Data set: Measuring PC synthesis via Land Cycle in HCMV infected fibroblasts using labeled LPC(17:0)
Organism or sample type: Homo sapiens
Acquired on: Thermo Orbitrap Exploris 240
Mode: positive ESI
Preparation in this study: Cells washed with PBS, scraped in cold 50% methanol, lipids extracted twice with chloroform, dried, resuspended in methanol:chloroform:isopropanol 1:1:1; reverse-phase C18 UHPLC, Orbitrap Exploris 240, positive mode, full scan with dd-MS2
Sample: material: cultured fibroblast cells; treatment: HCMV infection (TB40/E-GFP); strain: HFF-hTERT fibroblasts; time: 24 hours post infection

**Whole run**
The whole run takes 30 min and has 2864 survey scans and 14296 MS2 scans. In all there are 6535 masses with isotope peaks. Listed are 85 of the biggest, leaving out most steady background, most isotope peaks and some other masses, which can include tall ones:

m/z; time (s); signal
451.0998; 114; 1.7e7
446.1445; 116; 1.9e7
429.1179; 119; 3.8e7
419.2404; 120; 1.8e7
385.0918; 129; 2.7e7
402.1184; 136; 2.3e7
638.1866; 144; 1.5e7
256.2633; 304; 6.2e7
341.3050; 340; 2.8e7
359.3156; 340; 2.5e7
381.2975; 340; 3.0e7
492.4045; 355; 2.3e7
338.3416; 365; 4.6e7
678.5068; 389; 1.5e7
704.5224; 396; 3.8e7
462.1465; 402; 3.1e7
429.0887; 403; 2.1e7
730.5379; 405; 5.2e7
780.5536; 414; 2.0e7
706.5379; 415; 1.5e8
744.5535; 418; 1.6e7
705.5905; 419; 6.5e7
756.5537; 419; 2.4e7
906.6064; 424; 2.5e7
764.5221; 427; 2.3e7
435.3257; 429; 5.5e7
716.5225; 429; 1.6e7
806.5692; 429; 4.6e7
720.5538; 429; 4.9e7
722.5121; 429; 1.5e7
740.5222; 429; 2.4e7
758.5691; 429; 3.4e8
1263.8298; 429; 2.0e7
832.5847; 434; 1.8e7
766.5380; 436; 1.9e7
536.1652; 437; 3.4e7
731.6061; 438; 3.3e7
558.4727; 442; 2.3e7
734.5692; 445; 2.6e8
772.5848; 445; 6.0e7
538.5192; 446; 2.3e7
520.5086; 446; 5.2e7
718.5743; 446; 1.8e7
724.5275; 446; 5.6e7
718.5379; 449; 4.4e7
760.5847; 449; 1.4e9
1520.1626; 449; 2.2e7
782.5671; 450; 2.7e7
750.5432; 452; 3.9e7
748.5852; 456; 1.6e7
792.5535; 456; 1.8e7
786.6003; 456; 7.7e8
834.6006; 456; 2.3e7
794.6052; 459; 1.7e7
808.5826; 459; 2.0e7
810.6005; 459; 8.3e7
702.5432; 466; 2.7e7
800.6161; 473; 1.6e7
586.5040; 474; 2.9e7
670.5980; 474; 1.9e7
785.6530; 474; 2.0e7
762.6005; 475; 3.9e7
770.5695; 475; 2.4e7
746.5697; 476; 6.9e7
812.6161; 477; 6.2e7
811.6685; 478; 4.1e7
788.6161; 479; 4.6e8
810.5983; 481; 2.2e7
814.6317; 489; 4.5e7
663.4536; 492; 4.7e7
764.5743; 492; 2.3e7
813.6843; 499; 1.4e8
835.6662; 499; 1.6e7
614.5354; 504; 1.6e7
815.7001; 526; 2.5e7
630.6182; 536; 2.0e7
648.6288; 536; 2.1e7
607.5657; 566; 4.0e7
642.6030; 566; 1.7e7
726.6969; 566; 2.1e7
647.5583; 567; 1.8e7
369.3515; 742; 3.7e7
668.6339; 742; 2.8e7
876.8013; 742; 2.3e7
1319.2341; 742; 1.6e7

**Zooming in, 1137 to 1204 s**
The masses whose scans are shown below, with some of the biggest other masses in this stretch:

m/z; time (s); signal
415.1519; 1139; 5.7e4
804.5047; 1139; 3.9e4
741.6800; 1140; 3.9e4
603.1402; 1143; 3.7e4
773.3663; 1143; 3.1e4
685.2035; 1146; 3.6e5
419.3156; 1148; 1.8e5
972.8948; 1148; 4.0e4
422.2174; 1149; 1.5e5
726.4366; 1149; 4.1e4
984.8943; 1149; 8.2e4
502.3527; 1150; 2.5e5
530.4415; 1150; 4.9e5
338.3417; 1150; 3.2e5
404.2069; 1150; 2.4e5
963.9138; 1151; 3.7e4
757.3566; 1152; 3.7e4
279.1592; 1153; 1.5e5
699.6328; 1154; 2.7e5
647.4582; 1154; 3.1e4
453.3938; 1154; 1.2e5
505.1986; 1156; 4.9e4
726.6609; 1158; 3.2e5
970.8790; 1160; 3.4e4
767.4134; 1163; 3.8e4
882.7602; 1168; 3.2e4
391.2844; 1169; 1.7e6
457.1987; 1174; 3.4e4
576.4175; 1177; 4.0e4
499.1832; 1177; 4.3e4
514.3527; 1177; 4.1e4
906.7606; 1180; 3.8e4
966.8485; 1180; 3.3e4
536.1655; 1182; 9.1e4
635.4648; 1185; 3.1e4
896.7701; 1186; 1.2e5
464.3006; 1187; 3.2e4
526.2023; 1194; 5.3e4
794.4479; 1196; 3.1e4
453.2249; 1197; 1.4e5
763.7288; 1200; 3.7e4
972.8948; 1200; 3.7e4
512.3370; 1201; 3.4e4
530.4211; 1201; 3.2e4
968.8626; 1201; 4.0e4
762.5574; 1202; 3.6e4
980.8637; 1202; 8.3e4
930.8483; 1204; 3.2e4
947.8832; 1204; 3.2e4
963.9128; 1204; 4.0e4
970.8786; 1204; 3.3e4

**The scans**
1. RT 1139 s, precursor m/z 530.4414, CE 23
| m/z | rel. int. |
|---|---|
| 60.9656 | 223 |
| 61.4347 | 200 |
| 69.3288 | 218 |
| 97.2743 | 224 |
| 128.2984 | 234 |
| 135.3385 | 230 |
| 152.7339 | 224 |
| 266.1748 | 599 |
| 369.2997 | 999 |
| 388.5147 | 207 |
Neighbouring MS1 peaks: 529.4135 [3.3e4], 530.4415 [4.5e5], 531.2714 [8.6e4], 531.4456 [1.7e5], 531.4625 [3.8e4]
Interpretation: Ion formula probably C30H60NO6+. Some main peaks are unassigned, so the spectrum may be mixed.

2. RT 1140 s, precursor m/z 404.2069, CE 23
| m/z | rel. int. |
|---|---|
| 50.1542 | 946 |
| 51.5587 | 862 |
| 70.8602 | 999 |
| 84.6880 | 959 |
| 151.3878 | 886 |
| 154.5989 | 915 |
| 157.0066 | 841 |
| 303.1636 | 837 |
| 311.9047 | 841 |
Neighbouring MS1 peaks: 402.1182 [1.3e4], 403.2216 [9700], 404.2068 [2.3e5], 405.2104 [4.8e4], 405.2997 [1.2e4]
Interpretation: Ion formula probably C22H30NO6+. A better scan would help confirm this. Some main peaks are unassigned, so the spectrum may be mixed.

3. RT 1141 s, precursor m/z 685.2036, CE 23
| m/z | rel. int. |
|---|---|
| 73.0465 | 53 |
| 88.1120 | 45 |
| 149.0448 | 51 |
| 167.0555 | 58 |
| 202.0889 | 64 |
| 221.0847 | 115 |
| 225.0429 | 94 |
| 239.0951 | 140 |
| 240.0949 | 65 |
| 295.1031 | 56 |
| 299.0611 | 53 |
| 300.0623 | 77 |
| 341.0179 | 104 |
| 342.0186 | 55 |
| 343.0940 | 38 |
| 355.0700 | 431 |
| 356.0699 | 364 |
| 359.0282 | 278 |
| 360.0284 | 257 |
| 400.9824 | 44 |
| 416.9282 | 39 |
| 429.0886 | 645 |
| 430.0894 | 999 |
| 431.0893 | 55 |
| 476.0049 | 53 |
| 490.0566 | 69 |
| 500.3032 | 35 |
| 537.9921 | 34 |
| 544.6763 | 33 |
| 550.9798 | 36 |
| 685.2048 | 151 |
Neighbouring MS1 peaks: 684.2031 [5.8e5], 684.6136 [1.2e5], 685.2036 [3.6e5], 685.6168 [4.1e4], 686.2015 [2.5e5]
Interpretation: Likely siloxane background ion. (p = 0.95)

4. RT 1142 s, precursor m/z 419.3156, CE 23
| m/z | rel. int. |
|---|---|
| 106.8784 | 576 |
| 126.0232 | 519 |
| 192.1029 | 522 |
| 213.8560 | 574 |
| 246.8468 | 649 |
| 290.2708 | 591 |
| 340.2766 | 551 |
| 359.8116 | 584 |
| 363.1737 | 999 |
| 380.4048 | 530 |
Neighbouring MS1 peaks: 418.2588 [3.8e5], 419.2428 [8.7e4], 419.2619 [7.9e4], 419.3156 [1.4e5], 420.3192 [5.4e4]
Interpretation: Ion formula probably C26H43O4+. A better scan would help confirm this. Some main peaks are unassigned, so the spectrum may be mixed. The spectrum may be mixed.

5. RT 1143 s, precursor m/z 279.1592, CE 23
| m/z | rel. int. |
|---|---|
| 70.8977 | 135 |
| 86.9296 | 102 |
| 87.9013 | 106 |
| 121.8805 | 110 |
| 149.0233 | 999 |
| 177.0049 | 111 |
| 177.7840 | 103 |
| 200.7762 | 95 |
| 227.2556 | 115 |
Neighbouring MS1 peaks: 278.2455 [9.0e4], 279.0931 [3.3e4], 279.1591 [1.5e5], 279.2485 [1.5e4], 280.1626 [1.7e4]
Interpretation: Ion C16H23O4+, likely [M+H]+ of C16H22O4; structure open. (p = 0.74).
Fragment ions: m/z 149.0233 C8H5O3+
Candidates for C16H22O4 [M+H]+, with the chance of each: Octyl hydrogen phthalate, CCCCCCCCOC(=O)c1ccccc1C(=O)O, p=0.16; not listed, p=0.84

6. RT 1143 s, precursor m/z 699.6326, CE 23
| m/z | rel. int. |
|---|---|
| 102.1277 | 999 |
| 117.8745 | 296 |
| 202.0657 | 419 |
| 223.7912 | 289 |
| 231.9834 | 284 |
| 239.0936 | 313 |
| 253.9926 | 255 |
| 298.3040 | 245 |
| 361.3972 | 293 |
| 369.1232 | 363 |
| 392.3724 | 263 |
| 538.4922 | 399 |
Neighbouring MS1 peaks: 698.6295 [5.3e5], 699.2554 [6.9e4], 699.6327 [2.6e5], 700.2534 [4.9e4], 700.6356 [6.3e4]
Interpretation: Ion formula probably C42H84NO6+. What was isolated is the M+1 isotope of that ion.

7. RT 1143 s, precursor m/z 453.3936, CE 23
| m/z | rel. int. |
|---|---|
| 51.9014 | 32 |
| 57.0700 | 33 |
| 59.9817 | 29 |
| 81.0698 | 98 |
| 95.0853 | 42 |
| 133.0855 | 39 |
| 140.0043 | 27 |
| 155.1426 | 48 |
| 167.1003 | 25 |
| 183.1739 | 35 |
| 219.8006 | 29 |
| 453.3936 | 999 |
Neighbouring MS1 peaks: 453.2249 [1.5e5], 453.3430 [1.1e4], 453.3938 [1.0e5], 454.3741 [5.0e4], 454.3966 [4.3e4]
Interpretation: Ion formula probably C28H53O4+. (p = 0.63) The spectrum may be mixed.
Fragment ions: m/z 57.0700 C4H9+; m/z 81.0698 C6H9+; m/z 95.0853 C7H11+; m/z 155.1426 C10H19O+; m/z 183.1739 C12H23O+; m/z 453.3936 precursor
Candidates for C28H52O4 [M+H]+, with the chance of each: CCCCCCCCOC(=O)C1CCCCC1C(=O)OCCCCCCCCCC(C)C, p=0.12; bis(2-methylpropyl) (E)-icos-2-enedioate, CC(C)COC(=O)C=CCCCCCCCCCCCCCCCCC(=O)OCC(C)C, p=0.03; not listed, p=0.85

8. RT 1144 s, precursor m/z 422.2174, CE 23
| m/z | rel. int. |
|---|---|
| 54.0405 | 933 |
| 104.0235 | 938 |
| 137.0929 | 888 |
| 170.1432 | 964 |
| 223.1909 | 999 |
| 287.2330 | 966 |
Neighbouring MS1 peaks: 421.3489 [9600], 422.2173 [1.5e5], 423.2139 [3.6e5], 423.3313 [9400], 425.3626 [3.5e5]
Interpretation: Ion formula probably C22H32NO7+. A better scan would help confirm this. Some main peaks are unassigned, so the spectrum may be mixed.

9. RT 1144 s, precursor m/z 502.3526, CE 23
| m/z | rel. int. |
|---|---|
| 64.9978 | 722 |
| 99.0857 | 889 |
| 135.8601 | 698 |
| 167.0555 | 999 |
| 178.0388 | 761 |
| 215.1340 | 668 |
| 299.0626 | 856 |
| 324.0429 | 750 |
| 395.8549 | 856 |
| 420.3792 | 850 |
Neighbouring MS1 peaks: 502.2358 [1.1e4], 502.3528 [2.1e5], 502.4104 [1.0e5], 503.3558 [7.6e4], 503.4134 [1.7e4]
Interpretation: Likely siloxane background ion. A better scan would help confirm this. (p = 0.93)

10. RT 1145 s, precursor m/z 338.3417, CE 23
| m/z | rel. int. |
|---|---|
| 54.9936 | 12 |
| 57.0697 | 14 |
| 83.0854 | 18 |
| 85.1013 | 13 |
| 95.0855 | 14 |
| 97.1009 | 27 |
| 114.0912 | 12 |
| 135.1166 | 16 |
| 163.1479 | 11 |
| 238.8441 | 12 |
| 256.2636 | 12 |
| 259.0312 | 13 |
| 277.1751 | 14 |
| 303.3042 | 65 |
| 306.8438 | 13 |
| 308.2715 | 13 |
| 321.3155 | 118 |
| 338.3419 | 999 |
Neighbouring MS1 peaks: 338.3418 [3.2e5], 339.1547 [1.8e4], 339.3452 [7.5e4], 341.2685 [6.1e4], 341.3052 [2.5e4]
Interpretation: Tentatively the lipid FA 22:1 amide (C22H43NO, [M+H]+). (p = 0.67).
Fragment ions: m/z 57.0697 C4H9+; m/z 83.0854 C6H11+; m/z 85.1013 C6H13+; m/z 95.0855 C7H11+; m/z 97.1009 C7H13+; m/z 114.0912 C6H12NO+; m/z 135.1166 C10H15+; m/z 163.1479 C12H19+; m/z 256.2636 C16H34NO+ loss of C6H10; m/z 303.3042 C22H39+ loss of H2O + NH3; m/z 321.3155 C22H41O+ loss of NH3; m/z 338.3419 precursor

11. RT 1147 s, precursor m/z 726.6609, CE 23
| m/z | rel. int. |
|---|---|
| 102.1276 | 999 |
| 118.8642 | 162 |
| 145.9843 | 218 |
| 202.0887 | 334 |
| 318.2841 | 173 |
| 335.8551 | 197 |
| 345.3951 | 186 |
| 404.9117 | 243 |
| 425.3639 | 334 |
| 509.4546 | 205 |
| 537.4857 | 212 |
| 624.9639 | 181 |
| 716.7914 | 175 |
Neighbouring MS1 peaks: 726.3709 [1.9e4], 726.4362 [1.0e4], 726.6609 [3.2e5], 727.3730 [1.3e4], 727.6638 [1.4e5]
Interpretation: Ion formula C44H88NO6+; adduct and structure open. A better scan would help confirm this.

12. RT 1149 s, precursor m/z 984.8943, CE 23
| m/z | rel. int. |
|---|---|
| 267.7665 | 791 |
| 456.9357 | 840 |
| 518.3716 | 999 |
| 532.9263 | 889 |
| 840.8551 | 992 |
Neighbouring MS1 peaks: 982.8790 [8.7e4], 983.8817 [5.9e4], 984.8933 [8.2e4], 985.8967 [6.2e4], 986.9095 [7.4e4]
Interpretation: Ion formula probably C63H118NO6+. Some main peaks are unassigned, so the spectrum may be mixed.

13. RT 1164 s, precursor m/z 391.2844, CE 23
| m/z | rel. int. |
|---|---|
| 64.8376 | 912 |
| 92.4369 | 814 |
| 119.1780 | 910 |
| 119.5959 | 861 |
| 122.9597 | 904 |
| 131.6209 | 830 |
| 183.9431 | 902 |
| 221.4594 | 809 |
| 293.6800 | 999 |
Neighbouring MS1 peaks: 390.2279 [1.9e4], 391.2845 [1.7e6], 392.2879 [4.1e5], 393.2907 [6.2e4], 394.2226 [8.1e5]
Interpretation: Ion formula probably C24H39O4+. Some main peaks are unassigned, so the spectrum may be mixed.

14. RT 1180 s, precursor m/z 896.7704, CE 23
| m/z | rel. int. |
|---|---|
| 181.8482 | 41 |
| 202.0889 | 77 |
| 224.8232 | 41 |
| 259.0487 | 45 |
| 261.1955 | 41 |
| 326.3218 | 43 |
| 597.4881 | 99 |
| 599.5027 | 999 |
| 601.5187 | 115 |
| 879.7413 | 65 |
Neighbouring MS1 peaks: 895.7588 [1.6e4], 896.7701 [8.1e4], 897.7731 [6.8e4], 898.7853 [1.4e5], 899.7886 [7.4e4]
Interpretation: Ion C57H102NO6+, likely [M+NH4]+ of C57H98O6; structure open. (p = 0.98).
Fragment ions: m/z 597.4881 C39H65O4+; m/z 599.5027 C39H67O4+; m/z 601.5187 C39H69O4+; m/z 879.7413 C57H99O6+ loss of NH3

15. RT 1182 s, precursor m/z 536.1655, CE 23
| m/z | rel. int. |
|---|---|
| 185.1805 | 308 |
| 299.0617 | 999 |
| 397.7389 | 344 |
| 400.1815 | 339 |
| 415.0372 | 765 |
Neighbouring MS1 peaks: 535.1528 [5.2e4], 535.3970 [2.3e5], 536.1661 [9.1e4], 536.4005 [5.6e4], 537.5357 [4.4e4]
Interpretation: Likely siloxane background ion. A better scan would help confirm this. (p = 0.93)

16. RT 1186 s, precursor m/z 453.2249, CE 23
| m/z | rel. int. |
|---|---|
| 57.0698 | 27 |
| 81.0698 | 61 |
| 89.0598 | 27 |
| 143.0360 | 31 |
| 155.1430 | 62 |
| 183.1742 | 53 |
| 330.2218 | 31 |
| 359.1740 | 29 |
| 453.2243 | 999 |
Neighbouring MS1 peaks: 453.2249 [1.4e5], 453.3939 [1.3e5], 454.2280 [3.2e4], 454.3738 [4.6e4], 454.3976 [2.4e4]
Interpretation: Ion formula probably C25H34NaO6+. Another ion of the same compound would help confirm this. (p = 0.71).
Fragment ions: m/z 57.0698 C4H9+; m/z 81.0698 C6H9+; m/z 155.1430 C10H19O+; m/z 183.1742 C12H23O+; m/z 453.2243 precursor

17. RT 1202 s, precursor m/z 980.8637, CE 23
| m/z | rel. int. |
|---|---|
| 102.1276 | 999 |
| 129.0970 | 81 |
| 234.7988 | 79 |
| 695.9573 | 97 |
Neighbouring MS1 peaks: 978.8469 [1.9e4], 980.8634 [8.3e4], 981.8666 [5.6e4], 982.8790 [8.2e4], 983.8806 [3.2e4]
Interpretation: Ion formula probably C63H114NO6+. (p = 0.85)

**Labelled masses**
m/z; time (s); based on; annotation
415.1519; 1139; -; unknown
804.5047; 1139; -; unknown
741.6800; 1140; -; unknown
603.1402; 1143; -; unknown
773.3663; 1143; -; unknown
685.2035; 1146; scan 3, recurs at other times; probably a siloxane background ion (perhaps background, or a peak's tail)
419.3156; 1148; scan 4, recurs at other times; tentatively C26H43O4+ (the spectrum may be mixed) (perhaps background, or a peak's tail)
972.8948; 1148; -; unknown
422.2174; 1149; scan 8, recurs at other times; tentatively C22H32NO7+ (the spectrum may be mixed) (perhaps background, or a peak's tail)
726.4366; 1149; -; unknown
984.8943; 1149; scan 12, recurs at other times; tentatively C63H118NO6+ (the spectrum may be mixed) (perhaps background, or a peak's tail)
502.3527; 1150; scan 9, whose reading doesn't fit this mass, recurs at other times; unknown (perhaps background, or a peak's tail)
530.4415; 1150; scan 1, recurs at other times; tentatively C30H60NO6+ (the spectrum may be mixed) (perhaps background, or a peak's tail)
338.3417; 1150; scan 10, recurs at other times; tentatively FA 22:1 amide, C22H43NO [M+H]+, usually a lab contaminant (perhaps background, or a peak's tail)
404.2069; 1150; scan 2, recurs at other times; tentatively C22H30NO6+ (the spectrum may be mixed) (perhaps background, or a peak's tail)
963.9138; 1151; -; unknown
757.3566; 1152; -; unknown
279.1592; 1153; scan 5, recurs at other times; probably C16H22O4 [M+H]+ (perhaps background, or a peak's tail)
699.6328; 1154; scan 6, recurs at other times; perhaps an isotope peak of C42H84NO6+ (perhaps background, or a peak's tail)
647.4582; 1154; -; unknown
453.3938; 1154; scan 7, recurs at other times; tentatively C28H53O4+ (the spectrum may be mixed) (perhaps background, or a peak's tail)
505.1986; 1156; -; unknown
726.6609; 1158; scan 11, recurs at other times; probably C44H88NO6+ (perhaps background, or a peak's tail)
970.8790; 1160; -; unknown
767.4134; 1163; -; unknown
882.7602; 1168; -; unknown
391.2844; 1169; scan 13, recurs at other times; tentatively C24H39O4+ (the spectrum may be mixed) (perhaps background, or a peak's tail)
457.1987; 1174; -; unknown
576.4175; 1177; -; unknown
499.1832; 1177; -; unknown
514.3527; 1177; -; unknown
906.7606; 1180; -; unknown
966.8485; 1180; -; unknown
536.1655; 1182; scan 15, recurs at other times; probably a siloxane background ion (perhaps background, or a peak's tail)
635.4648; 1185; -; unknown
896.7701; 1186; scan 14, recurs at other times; probably C57H98O6 [M+NH4]+ (perhaps background, or a peak's tail)
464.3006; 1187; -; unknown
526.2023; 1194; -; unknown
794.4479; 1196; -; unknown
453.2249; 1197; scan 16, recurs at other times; tentatively C25H34NaO6+ (perhaps background, or a peak's tail)
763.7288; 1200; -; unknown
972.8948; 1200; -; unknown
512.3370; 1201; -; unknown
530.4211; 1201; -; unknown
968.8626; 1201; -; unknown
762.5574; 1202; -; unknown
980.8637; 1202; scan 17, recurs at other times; tentatively C63H114NO6+ (perhaps background, or a peak's tail)
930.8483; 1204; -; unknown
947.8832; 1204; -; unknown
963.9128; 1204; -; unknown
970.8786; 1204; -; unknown